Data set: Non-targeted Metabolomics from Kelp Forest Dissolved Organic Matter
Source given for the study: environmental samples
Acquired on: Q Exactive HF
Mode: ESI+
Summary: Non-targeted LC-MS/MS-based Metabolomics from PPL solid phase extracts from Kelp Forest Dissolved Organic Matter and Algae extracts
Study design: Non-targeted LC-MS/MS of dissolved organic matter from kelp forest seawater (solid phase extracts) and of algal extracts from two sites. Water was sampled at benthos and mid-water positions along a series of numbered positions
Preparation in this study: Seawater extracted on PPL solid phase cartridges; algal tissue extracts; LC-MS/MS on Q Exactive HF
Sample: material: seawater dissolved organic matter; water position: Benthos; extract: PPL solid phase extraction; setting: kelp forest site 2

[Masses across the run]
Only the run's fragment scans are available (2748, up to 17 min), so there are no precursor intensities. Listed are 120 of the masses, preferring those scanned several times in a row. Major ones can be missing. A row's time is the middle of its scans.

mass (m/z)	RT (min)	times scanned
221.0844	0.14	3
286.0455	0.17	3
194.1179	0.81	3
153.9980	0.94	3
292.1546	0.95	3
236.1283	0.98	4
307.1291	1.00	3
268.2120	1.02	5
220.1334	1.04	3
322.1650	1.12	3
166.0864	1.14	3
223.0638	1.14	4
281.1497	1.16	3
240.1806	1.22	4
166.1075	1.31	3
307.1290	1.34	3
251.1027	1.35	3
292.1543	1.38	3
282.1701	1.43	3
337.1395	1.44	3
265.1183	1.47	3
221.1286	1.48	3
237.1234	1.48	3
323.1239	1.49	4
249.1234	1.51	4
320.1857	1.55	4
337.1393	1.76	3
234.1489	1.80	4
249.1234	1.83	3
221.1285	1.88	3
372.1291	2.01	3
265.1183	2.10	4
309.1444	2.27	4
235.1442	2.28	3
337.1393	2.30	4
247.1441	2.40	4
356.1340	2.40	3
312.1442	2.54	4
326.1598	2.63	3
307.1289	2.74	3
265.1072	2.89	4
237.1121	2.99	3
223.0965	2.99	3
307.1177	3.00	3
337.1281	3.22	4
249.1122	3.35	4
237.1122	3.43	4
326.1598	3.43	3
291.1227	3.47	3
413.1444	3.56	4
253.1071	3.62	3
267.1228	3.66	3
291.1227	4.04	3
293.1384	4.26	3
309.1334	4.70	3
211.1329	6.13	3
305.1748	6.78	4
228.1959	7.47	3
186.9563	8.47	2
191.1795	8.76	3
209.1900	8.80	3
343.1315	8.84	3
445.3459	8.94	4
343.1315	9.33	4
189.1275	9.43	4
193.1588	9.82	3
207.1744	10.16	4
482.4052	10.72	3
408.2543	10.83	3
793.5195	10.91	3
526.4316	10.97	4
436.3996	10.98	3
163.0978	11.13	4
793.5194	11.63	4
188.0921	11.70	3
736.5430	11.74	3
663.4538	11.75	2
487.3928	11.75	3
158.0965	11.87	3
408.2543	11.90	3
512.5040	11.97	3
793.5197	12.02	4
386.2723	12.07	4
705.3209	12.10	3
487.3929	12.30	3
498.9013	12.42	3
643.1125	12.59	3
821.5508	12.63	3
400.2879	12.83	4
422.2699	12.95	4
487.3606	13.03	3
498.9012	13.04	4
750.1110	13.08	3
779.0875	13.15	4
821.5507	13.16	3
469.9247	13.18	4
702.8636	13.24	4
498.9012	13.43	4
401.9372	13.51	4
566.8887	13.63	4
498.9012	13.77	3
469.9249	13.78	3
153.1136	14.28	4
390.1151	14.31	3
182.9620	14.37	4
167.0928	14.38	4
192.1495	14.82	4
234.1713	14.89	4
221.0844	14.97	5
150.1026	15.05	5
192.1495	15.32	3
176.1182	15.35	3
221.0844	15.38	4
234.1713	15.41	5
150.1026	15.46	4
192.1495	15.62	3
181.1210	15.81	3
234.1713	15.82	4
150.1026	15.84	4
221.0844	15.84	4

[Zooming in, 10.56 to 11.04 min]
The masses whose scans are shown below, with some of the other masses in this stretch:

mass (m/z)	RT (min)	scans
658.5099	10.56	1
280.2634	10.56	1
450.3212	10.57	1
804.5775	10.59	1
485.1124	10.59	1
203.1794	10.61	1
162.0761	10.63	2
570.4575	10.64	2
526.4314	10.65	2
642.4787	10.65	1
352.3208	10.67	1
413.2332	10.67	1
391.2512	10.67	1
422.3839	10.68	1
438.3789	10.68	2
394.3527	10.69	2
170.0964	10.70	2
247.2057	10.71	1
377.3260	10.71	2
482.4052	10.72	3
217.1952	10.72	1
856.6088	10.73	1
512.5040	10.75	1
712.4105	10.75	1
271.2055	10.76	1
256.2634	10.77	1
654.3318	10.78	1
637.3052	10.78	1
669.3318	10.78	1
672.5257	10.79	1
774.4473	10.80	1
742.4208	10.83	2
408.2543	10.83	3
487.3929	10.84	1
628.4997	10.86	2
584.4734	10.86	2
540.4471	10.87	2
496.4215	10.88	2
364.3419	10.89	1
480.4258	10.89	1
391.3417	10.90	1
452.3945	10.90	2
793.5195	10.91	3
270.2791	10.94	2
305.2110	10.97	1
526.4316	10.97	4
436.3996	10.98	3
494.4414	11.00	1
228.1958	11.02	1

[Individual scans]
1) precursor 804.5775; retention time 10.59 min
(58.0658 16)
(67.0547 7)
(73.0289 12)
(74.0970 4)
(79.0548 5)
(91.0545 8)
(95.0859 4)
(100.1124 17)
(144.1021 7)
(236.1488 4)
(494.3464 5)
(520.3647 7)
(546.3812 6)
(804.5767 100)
Level 3: DGTS 40:10 | C50H77NO7 | [M+H]+.
Peak assignments:
- 804.5767 C50H78NO7+ (precursor)
- 546.3812 C32H52NO6+
- 520.3647 C30H50NO6+
- 144.1021 C7H14NO2+
- 100.1124 C6H14N+
- 95.0859 C7H11+
- 91.0545 C7H7+
- 79.0548 C6H7+
- 74.0970 C4H12N+
- 73.0289 C3H5O2+
- 67.0547 C5H7+
- 58.0658 C3H8N+

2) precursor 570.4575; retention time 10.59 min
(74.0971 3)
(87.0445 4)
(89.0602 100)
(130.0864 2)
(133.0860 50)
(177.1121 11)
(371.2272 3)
Likely formula C29H60O9 ([M+NH4]+, ion C29H64NO9+). Class: Organooxygen compounds.
Possible structures for C29H60O9 [M+NH4]+ (probability):
- CCCCCCCCCCCC(C)OCCOCCOCCOCCOCCOCCOCCOCCO 0.26
- CCCCCCCCCCCCCOCCOCCOCCOCCOCCOCCOCCOCCO 0.14
- CCCCCCCCCCC(CC)OCCOCCOCCOCCOCCOCCOCCOCCO (in silico) 0.04
- CCCCCCC(CCCCCC)OCCOCCOCCOCCOCCOCCOCCOCCO (in silico) 0.03
- other 0.53
Peak assignments:
- 177.1121 C8H17O4+
- 133.0860 C6H13O3+
- 89.0602 C4H9O2+
- 87.0445 C4H7O2+

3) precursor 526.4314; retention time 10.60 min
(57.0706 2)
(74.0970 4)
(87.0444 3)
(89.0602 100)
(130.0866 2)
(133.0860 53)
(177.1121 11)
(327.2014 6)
Likely formula C27H56O8 ([M+NH4]+, ion C27H60NO8+).
Possible structures for C27H56O8 [M+NH4]+ (probability):
- CCCCCCCCCCCCCOCCOCCOCCOCCOCCOCCOCCO 0.19
- CCCCCCCCCCCC(C)OCCOCCOCCOCCOCCOCCOCCO (in silico) 0.10
- other 0.71
Peak assignments:
- 327.2014 C14H31O8+ loss of C13H29N

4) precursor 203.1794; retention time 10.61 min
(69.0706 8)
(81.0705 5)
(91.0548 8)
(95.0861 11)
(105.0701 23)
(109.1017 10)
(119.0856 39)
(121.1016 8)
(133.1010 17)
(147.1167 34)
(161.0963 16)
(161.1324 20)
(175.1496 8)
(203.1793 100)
Composition C15H23+; not identified further.
Peak assignments:
- 203.1793 C15H23+ (precursor)
- 175.1496 C13H19+ loss of C2H4
- 161.1324 C12H17+ loss of C3H6
- 147.1167 C11H15+ loss of C4H8
- 133.1010 C10H13+ loss of C5H10
- 121.1016 C9H13+ loss of C6H10
- 119.0856 C9H11+ loss of C6H12
- 109.1017 C8H13+ loss of C7H10
- 105.0701 C8H9+ loss of C7H14
- 95.0861 C7H11+ loss of C8H12
- 91.0548 C7H7+ loss of C8H16
- 81.0705 C6H9+ loss of C9H14
- 69.0706 C5H9+ loss of C10H14

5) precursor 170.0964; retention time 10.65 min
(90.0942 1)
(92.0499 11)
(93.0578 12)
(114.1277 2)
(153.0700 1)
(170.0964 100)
Composition C12H12N+; not identified further. Class: Benzene and substituted derivatives.
Peak assignments:
- 170.0964 C12H12N+ (precursor)
- 153.0700 C12H9+ loss of NH3
- 93.0578 C6H7N+•
- 92.0499 C6H6N+ loss of C6H6

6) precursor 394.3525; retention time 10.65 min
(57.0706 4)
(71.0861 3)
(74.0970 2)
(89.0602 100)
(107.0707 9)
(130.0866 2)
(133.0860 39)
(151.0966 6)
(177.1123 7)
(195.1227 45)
Likely formula C21H44O5 ([M+NH4]+, ion C21H48NO5+). Class: Organooxygen compounds.
Possible structures for C21H44O5 [M+NH4]+ (probability):
- 2-[2-[2-(2-tridecoxyethoxy)ethoxy]ethoxy]ethanol, CCCCCCCCCCCCCOCCOCCOCCOCCO 0.13
- 2-[2-[2-(2-tridecan-7-yloxyethoxy)ethoxy]ethoxy]ethanol, CCCCCCC(CCCCCC)OCCOCCOCCOCCO 0.06
- CCCCCCCCCCCC(C)OCCOCCOCCOCCO (in silico) 0.04
- other 0.77
Peak assignments:
- 195.1227 C8H19O5+ loss of C13H29N
- 151.0966 C6H15O4+
- 107.0707 C4H11O3+

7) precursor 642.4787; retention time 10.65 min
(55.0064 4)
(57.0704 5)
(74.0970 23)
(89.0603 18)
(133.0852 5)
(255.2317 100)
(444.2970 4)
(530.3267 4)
Composition C32H68NO11+; not identified further. Class: Fatty Acyls.
Peak assignments:
- 255.2317 C16H31O2+
- 89.0603 C4H9O2+
- 57.0704 C4H9+

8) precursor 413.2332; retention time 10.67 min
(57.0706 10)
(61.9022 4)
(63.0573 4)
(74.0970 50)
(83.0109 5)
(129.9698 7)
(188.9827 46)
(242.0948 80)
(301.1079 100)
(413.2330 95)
Likely formula C20H38O5S ([M+Na]+, ion C20H38NaO5S+).
Possible structures for C20H38O5S [M+Na]+ (probability):
- CCCCC(CC)COC(=O)CS(=O)CC(=O)OCC(CC)CCCC (in silico) 0.11
- other 0.89
Peak assignments:
- 413.2330 C20H38NaO5S+ (precursor)
- 301.1079 C12H22NaO5S+ loss of C8H16
- 188.9827 C4H6NaO5S+
- 83.0109 C2H4NaO2+
- 57.0706 C4H9+

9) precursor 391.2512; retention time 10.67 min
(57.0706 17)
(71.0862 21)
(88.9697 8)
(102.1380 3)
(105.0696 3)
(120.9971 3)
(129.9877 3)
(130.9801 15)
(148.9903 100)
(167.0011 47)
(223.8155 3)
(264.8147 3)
Appears at about the same time as scan 8, and together they fit one molecule, C20H38O5S, as [M+Na]+ there and [M+H]+ here. So this ion is probably C20H39O5S+.
Possible structures for C20H38O5S [M+H]+ (probability):
- CCCCC(CC)COC(=O)CS(=O)CC(=O)OCC(CC)CCCC (in silico) 0.13
- bis(2-ethylhexyl) 2-hydroxysulfanylbutanedioate, CCCCC(CC)COC(=O)CC(SO)C(=O)OCC(CC)CCCC 0.04
- other 0.83
Peak assignments:
- 167.0011 C4H7O5S+
- 148.9903 C4H5O4S+
- 130.9801 C4H3O3S+
- 88.9697 C2HO2S+
- 71.0862 C5H11+
- 57.0706 C4H9+

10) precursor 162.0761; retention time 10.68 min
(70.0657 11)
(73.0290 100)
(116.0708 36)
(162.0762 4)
Composition C6H12NO4+; not identified further.
Peak assignments:
- 162.0762 C6H12NO4+ (precursor)
- 116.0708 C5H10NO2+ loss of CH2O2
- 73.0290 C3H5O2+ loss of C3H7NO2
- 70.0657 C4H8N+ loss of C2H4O4

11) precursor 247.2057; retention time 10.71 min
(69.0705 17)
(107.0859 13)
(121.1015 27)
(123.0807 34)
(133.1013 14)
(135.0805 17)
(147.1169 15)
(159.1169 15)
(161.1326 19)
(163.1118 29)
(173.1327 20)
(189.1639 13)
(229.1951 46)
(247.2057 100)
Composition C17H27O+; not identified further. Class: Prenol lipids.
Possible structures for C17H26O [M+H]+ (probability):
- Acetylcedrene, CC(=O)C1=C(C)C2CC3(C1)C(C)CCC3C2(C)C 0.09
- C=C1CCC23CC1C(C)(C)C2C(C(C)=O)CC3C 0.04
- other 0.87
Peak assignments:
- 247.2057 C17H27O+ (precursor)
- 229.1951 C17H25+ loss of H2O
- 189.1639 C14H21+ loss of C3H6O
- 173.1327 C13H17+ loss of C4H10O
- 163.1118 C11H15O+ loss of C6H12
- 161.1326 C12H17+ loss of C5H10O
- 159.1169 C12H15+ loss of C5H12O
- 147.1169 C11H15+ loss of C6H12O
- 135.0805 C9H11O+ loss of C8H16
- 133.1013 C10H13+ loss of C7H14O
- 123.0807 C8H11O+ loss of C9H16
- 121.1015 C9H13+ loss of C8H14O
- 107.0859 C8H11+ loss of C9H16O
- 69.0705 C5H9+ loss of C12H18O

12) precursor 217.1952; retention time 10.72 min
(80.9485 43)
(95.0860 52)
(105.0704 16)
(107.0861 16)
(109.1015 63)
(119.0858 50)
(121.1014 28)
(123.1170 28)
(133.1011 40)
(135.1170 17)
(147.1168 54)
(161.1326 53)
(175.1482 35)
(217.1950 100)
Composition C16H25+; not identified further.
Peak assignments:
- 217.1950 C16H25+ (precursor)
- 175.1482 C13H19+ loss of C3H6
- 161.1326 C12H17+ loss of C4H8
- 147.1168 C11H15+ loss of C5H10
- 135.1170 C10H15+ loss of C6H10
- 133.1011 C10H13+ loss of C6H12
- 123.1170 C9H15+ loss of C7H10
- 121.1014 C9H13+ loss of C7H12
- 119.0858 C9H11+ loss of C7H14
- 109.1015 C8H13+ loss of C8H12
- 107.0861 C8H11+ loss of C8H14
- 105.0704 C8H9+ loss of C8H16
- 95.0860 C7H11+ loss of C9H14

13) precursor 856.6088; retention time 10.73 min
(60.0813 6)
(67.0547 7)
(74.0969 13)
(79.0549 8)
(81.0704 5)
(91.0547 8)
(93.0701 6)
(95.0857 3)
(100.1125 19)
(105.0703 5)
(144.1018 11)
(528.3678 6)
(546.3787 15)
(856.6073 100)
[M+H]+ of DGTS 44:12, C54H81NO7 (rule-based lipid annotation).
Peak assignments:
- 856.6073 C54H82NO7+ (precursor)
- 144.1018 C7H14NO2+
- 105.0703 C8H9+
- 100.1125 C6H14N+
- 95.0857 C7H11+
- 93.0701 C7H9+
- 91.0547 C7H7+
- 81.0704 C6H9+
- 79.0549 C6H7+
- 74.0969 C4H12N+
- 67.0547 C5H7+

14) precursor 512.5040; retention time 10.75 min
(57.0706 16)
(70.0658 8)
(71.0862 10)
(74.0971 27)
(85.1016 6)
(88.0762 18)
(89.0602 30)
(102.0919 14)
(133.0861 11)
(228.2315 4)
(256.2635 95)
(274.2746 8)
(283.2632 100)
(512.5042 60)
Composition C32H66NO3+; not identified further.
Peak assignments:
- 512.5042 C32H66NO3+ (precursor)
- 283.2632 C18H35O2+
- 274.2746 C16H36NO2+
- 256.2635 C16H34NO+
- 102.0919 C5H12NO+
- 88.0762 C4H10NO+
- 85.1016 C6H13+
- 74.0971 C4H12N+
- 71.0862 C5H11+
- 70.0658 C4H8N+
- 57.0706 C4H9+

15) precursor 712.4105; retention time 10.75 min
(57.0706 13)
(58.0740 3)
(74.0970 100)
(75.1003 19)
Small ions: 74.0970 C4H12N+. Candidate ion formulas, none certain: C33H62NO15+ 0.10. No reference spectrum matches.

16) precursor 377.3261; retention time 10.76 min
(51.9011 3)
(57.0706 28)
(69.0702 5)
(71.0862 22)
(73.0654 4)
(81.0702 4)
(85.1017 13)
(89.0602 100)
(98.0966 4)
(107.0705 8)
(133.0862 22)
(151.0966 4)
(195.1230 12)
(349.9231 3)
Comes out with scan 6, and together they fit one molecule, C21H44O5, as [M+NH4]+ there and [M+H]+ here. Tentatively 2-[2-[2-(2-tridecoxyethoxy)ethoxy]ethoxy]ethanol, CCCCCCCCCCCCCOCCOCCOCCOCCO or a related isomer (C21H44O5, [M+H]+). Class: Organooxygen compounds.
Peak assignments:
- 195.1230 C8H19O5+ loss of C13H26
- 151.0966 C6H15O4+
- 107.0705 C4H11O3+
- 85.1017 C6H13+
- 81.0702 C6H9+
- 73.0654 C4H9O+
- 71.0862 C5H11+
- 69.0702 C5H9+
- 57.0706 C4H9+

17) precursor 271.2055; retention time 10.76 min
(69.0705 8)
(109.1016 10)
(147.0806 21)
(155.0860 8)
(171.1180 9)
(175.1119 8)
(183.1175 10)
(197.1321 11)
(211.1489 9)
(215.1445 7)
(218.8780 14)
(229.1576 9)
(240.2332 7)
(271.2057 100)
Composition C19H27O+; not identified further.
Possible structures for C19H26O [M+H]+ (probability):
- CC(C)c1ccc2c(c1)C(=O)CC1C(C)CCCC21C (in silico) 0.07
- 1,1,4a-trimethyl-7-propan-2-yl-3,4-dihydro-2H-fluoren-9-ol, CC(C)c1ccc2c(c1)C(O)=C1C(C)(C)CCCC12C 0.05
- other 0.88
Peak assignments:
- 271.2057 C19H27O+ (precursor)
- 215.1445 C15H19O+ loss of C4H8
- 211.1489 C16H19+ loss of C3H8O
- 197.1321 C15H17+ loss of C4H10O
- 183.1175 C14H15+ loss of C5H12O
- 175.1119 C12H15O+ loss of C7H12
- 171.1180 C13H15+ loss of C6H12O
- 155.0860 C12H11+ loss of C7H16O
- 147.0806 C10H11O+ loss of C9H16
- 109.1016 C8H13+ loss of C11H14O
- 69.0705 C5H9+

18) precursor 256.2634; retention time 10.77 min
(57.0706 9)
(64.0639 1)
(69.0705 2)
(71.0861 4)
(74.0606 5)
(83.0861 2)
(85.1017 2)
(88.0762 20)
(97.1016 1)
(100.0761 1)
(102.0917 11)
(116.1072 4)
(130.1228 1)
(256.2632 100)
Palmitamide, C16H33NO, [M+H]+, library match (level 2). SMILES CCCCCCCCCCCCCCCC(N)=O Chain isomers are possible. Belongs to Fatty Acyls.
Peak assignments:
- 256.2632 C16H34NO+ (precursor)
- 130.1228 C7H16NO+ loss of C9H18
- 116.1072 C6H14NO+ loss of C10H20
- 102.0917 C5H12NO+ loss of C11H22
- 100.0761 C5H10NO+ loss of C11H24
- 97.1016 C7H13+ loss of C9H21NO
- 88.0762 C4H10NO+ loss of C12H24
- 85.1017 C6H13+ loss of C10H21NO
- 83.0861 C6H11+ loss of C10H23NO
- 74.0606 C3H8NO+ loss of C13H26
- 71.0861 C5H11+ loss of C11H23NO
- 69.0705 C5H9+ loss of C11H25NO
- 57.0706 C4H9+ loss of C12H25NO

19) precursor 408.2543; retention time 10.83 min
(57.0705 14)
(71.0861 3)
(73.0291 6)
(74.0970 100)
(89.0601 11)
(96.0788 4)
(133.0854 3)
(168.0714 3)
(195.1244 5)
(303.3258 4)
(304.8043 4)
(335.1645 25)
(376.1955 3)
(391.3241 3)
Small ions: 89.0601 C4H9O2+, 74.0970 C4H12N+, 57.0705 C4H9+. Candidate ion formulas, none certain: C26H34NO3+ 0.35. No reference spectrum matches.

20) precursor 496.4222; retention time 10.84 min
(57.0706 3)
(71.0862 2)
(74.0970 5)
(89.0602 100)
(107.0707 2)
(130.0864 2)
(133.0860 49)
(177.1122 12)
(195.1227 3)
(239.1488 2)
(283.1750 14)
Likely formula C26H54O7 ([M+NH4]+, ion C26H58NO7+). Class: Organooxygen compounds.
Peak assignments:
- 283.1750 C12H27O7+

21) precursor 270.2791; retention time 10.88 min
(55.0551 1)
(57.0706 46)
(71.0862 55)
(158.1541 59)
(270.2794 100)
Likely formula C17H35NO ([M+H]+, ion C17H36NO+).
Possible structures for C17H35NO [M+H]+ (probability):
- N,N-bis(2-ethylhexyl)formamide, CCCCC(CC)CN(C=O)CC(CC)CCCC 0.28
- N,N-dioctylformamide, CCCCCCCCN(C=O)CCCCCCCC 0.06
- N-octylnonanamide, CCCCCCCCNC(=O)CCCCCCCC 0.04
- other 0.62
Peak assignments:
- 270.2794 C17H36NO+ (precursor)
- 158.1541 C9H20NO+ loss of C8H16
- 71.0862 C5H11+ loss of C12H25NO
- 57.0706 C4H9+

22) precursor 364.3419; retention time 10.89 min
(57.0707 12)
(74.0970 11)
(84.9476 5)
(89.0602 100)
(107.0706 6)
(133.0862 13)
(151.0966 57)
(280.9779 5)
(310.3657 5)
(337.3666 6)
Likely formula C20H42O4 ([M+NH4]+, ion C20H46NO4+). Class: Organooxygen compounds.
Possible structures for C20H42O4 [M+NH4]+ (probability):
- 2-[2-(2-tetradecoxyethoxy)ethoxy]ethanol, CCCCCCCCCCCCCCOCCOCCOCCO 0.51
- 2-[2-(2-tetradecan-2-yloxyethoxy)ethoxy]ethanol, CCCCCCCCCCCCC(C)OCCOCCOCCO 0.05
- other 0.44
Peak assignments:
- 151.0966 C6H15O4+
- 107.0706 C4H11O3+
- 57.0707 C4H9+

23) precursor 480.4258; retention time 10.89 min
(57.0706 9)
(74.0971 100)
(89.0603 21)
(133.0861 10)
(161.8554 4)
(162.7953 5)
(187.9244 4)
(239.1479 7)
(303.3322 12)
Best ion formula, uncertain: C26H58NO6+. Class: Organooxygen compounds.
Peak assignments:
- 57.0706 C4H9+

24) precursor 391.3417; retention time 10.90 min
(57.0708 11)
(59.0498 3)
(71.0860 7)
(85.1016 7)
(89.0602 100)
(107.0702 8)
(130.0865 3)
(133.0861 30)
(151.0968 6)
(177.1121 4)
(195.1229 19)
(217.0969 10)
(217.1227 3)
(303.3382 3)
[M+H]+ of C22H46O5; probably 2-[2-[2-(2-tetradecoxyethoxy)ethoxy]ethoxy]ethanol, CCCCCCCCCCCCCCOCCOCCOCCOCCO or a near isomer. Class: Organooxygen compounds.
Peak assignments:
- 195.1229 C8H19O5+ loss of C14H28
- 151.0968 C6H15O4+
- 107.0702 C4H11O3+
- 85.1016 C6H13+
- 71.0860 C5H11+
- 57.0708 C4H9+

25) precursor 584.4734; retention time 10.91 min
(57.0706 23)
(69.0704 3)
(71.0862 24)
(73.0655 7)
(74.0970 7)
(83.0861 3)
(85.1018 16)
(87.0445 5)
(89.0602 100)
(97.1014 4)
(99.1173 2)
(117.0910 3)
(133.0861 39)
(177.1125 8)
Tentatively CCCCCCCCCCCCCCOCCOCCOCCOCCOCCOCCOCCOCCO or a related isomer (C30H62O9, [M+NH4]+). Class: Organooxygen compounds.
Peak assignments:
- 177.1125 C8H17O4+
- 133.0861 C6H13O3+
- 89.0602 C4H9O2+
- 87.0445 C4H7O2+
- 85.1018 C6H13+
- 73.0655 C4H9O+
- 71.0862 C5H11+
- 57.0706 C4H9+

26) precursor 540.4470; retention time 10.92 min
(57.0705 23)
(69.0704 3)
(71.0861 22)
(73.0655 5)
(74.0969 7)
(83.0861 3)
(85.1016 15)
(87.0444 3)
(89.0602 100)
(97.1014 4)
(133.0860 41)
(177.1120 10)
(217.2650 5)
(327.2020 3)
Tentatively CCCCCCCCCCCCCCOCCOCCOCCOCCOCCOCCOCCO or a related isomer (C28H58O8, [M+NH4]+). Class: Organooxygen compounds.
Peak assignments:
- 85.1016 C6H13+
- 73.0655 C4H9O+
- 71.0861 C5H11+
- 57.0705 C4H9+

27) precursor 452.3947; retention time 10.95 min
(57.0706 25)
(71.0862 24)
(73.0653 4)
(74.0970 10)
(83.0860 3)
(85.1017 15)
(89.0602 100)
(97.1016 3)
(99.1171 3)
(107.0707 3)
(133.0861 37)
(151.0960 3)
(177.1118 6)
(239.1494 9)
Tentatively CCCCCCCCCCCCCCOCCOCCOCCOCCOCCO or a related isomer (C24H50O6, [M+NH4]+). Class: Organooxygen compounds.
Peak assignments:
- 239.1494 C10H23O6+
- 85.1017 C6H13+
- 73.0653 C4H9O+
- 71.0862 C5H11+
- 57.0706 C4H9+

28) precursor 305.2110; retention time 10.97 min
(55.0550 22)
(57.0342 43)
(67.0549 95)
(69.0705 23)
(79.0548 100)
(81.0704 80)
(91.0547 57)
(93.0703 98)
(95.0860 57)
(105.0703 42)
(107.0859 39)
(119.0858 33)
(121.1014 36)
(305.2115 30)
Composition C19H29O3+; not identified further.
Peak assignments:
- 305.2115 C19H29O3+ (precursor)
- 121.1014 C9H13+ loss of C10H16O3
- 119.0858 C9H11+ loss of C10H18O3
- 107.0859 C8H11+ loss of C11H18O3
- 105.0703 C8H9+
- 95.0860 C7H11+
- 93.0703 C7H9+
- 91.0547 C7H7+
- 81.0704 C6H9+
- 79.0548 C6H7+
- 69.0705 C5H9+
- 67.0549 C5H7+
- 57.0342 C3H5O+
- 55.0550 C4H7+

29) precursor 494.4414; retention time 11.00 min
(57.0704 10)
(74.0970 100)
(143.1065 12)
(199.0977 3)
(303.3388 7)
Small ions: 74.0970 C4H12N+, 57.0704 C4H9+. No confident formula. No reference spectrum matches.

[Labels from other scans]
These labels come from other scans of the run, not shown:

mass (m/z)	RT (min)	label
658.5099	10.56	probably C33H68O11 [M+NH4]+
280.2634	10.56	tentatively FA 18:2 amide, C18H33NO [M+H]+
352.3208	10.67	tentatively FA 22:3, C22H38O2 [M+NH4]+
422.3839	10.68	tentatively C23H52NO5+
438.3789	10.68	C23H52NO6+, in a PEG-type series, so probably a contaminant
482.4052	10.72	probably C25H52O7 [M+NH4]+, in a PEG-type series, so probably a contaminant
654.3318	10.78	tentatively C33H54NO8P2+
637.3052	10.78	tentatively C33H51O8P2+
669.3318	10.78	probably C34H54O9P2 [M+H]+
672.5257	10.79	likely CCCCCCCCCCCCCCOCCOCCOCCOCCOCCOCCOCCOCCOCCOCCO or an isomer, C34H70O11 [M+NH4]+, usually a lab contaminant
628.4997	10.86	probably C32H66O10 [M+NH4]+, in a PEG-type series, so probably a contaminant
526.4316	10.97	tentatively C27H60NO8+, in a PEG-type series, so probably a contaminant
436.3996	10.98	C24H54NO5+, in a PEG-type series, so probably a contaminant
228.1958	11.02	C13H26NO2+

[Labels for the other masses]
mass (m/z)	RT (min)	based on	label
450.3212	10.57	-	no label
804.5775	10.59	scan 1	DGTS 40:10, C50H77NO7 [M+H]+
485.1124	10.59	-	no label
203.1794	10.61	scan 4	C15H23+
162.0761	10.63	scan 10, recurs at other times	C6H12NO4+ (perhaps background, or a peak's tail)
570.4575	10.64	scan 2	probably C29H60O9 [M+NH4]+, in a PEG-type series, so probably a contaminant
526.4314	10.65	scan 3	probably C27H56O8 [M+NH4]+, in a PEG-type series, so probably a contaminant
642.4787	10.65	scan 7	C32H68NO11+
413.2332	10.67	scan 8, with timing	probably [M+Na]+ of the molecule that gives 391.2512 (C20H38O5S)
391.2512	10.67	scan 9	probably C20H38O5S [M+H]+
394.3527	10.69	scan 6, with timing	probably [M+NH4]+ of the molecule that gives 377.3260 (C21H44O5), usually a lab contaminant
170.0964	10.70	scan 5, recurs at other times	C12H12N+ (perhaps background, or a peak's tail)
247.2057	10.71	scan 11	C17H27O+
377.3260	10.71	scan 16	tentatively 2-[2-[2-(2-tridecoxyethoxy)ethoxy]ethoxy]ethanol or an isomer, C21H44O5 [M+H]+, usually a lab contaminant
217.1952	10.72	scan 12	C16H25+
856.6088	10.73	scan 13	DGTS 44:12, C54H81NO7 [M+H]+
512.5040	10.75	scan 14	C32H66NO3+
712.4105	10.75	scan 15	no label
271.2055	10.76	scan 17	C19H27O+
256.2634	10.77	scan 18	putatively Palmitamide or an isomer, C16H33NO [M+H]+, usually a lab contaminant
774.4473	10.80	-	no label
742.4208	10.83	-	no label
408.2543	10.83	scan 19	no label
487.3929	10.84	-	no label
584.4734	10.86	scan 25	tentatively CCCCCCCCCCCCCCOCCOCCOCCOCCOCCOCCOCCOCCO or an isomer, C30H62O9 [M+NH4]+, usually a lab contaminant
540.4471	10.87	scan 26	tentatively CCCCCCCCCCCCCCOCCOCCOCCOCCOCCOCCOCCO or an isomer, C28H58O8 [M+NH4]+, usually a lab contaminant
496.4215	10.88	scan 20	probably C26H54O7 [M+NH4]+, in a PEG-type series, so probably a contaminant
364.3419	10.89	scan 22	probably C20H42O4 [M+NH4]+
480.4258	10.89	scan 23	tentatively C26H58NO6+, in a PEG-type series, so probably a contaminant
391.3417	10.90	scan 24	likely 2-[2-[2-(2-tetradecoxyethoxy)ethoxy]ethoxy]ethanol or an isomer, C22H46O5 [M+H]+, usually a lab contaminant
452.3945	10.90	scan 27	tentatively CCCCCCCCCCCCCCOCCOCCOCCOCCOCCO or an isomer, C24H50O6 [M+NH4]+, usually a lab contaminant
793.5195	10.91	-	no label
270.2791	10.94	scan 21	probably C17H35NO [M+H]+
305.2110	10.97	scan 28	C19H29O3+
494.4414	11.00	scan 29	no label

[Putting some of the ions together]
- At 10.67 min, 2 masses probably come from one molecule, C20H38O5S: 391.2512 [M+H]+ and 413.2332 [M+Na]+.
- At 10.71 min, 2 masses probably come from one molecule, tentatively 2-[2-[2-(2-tridecoxyethoxy)ethoxy]ethoxy]ethanol or an isomer (C21H44O5), usually a lab contaminant: 377.3260 [M+H]+ and 394.3527 [M+NH4]+.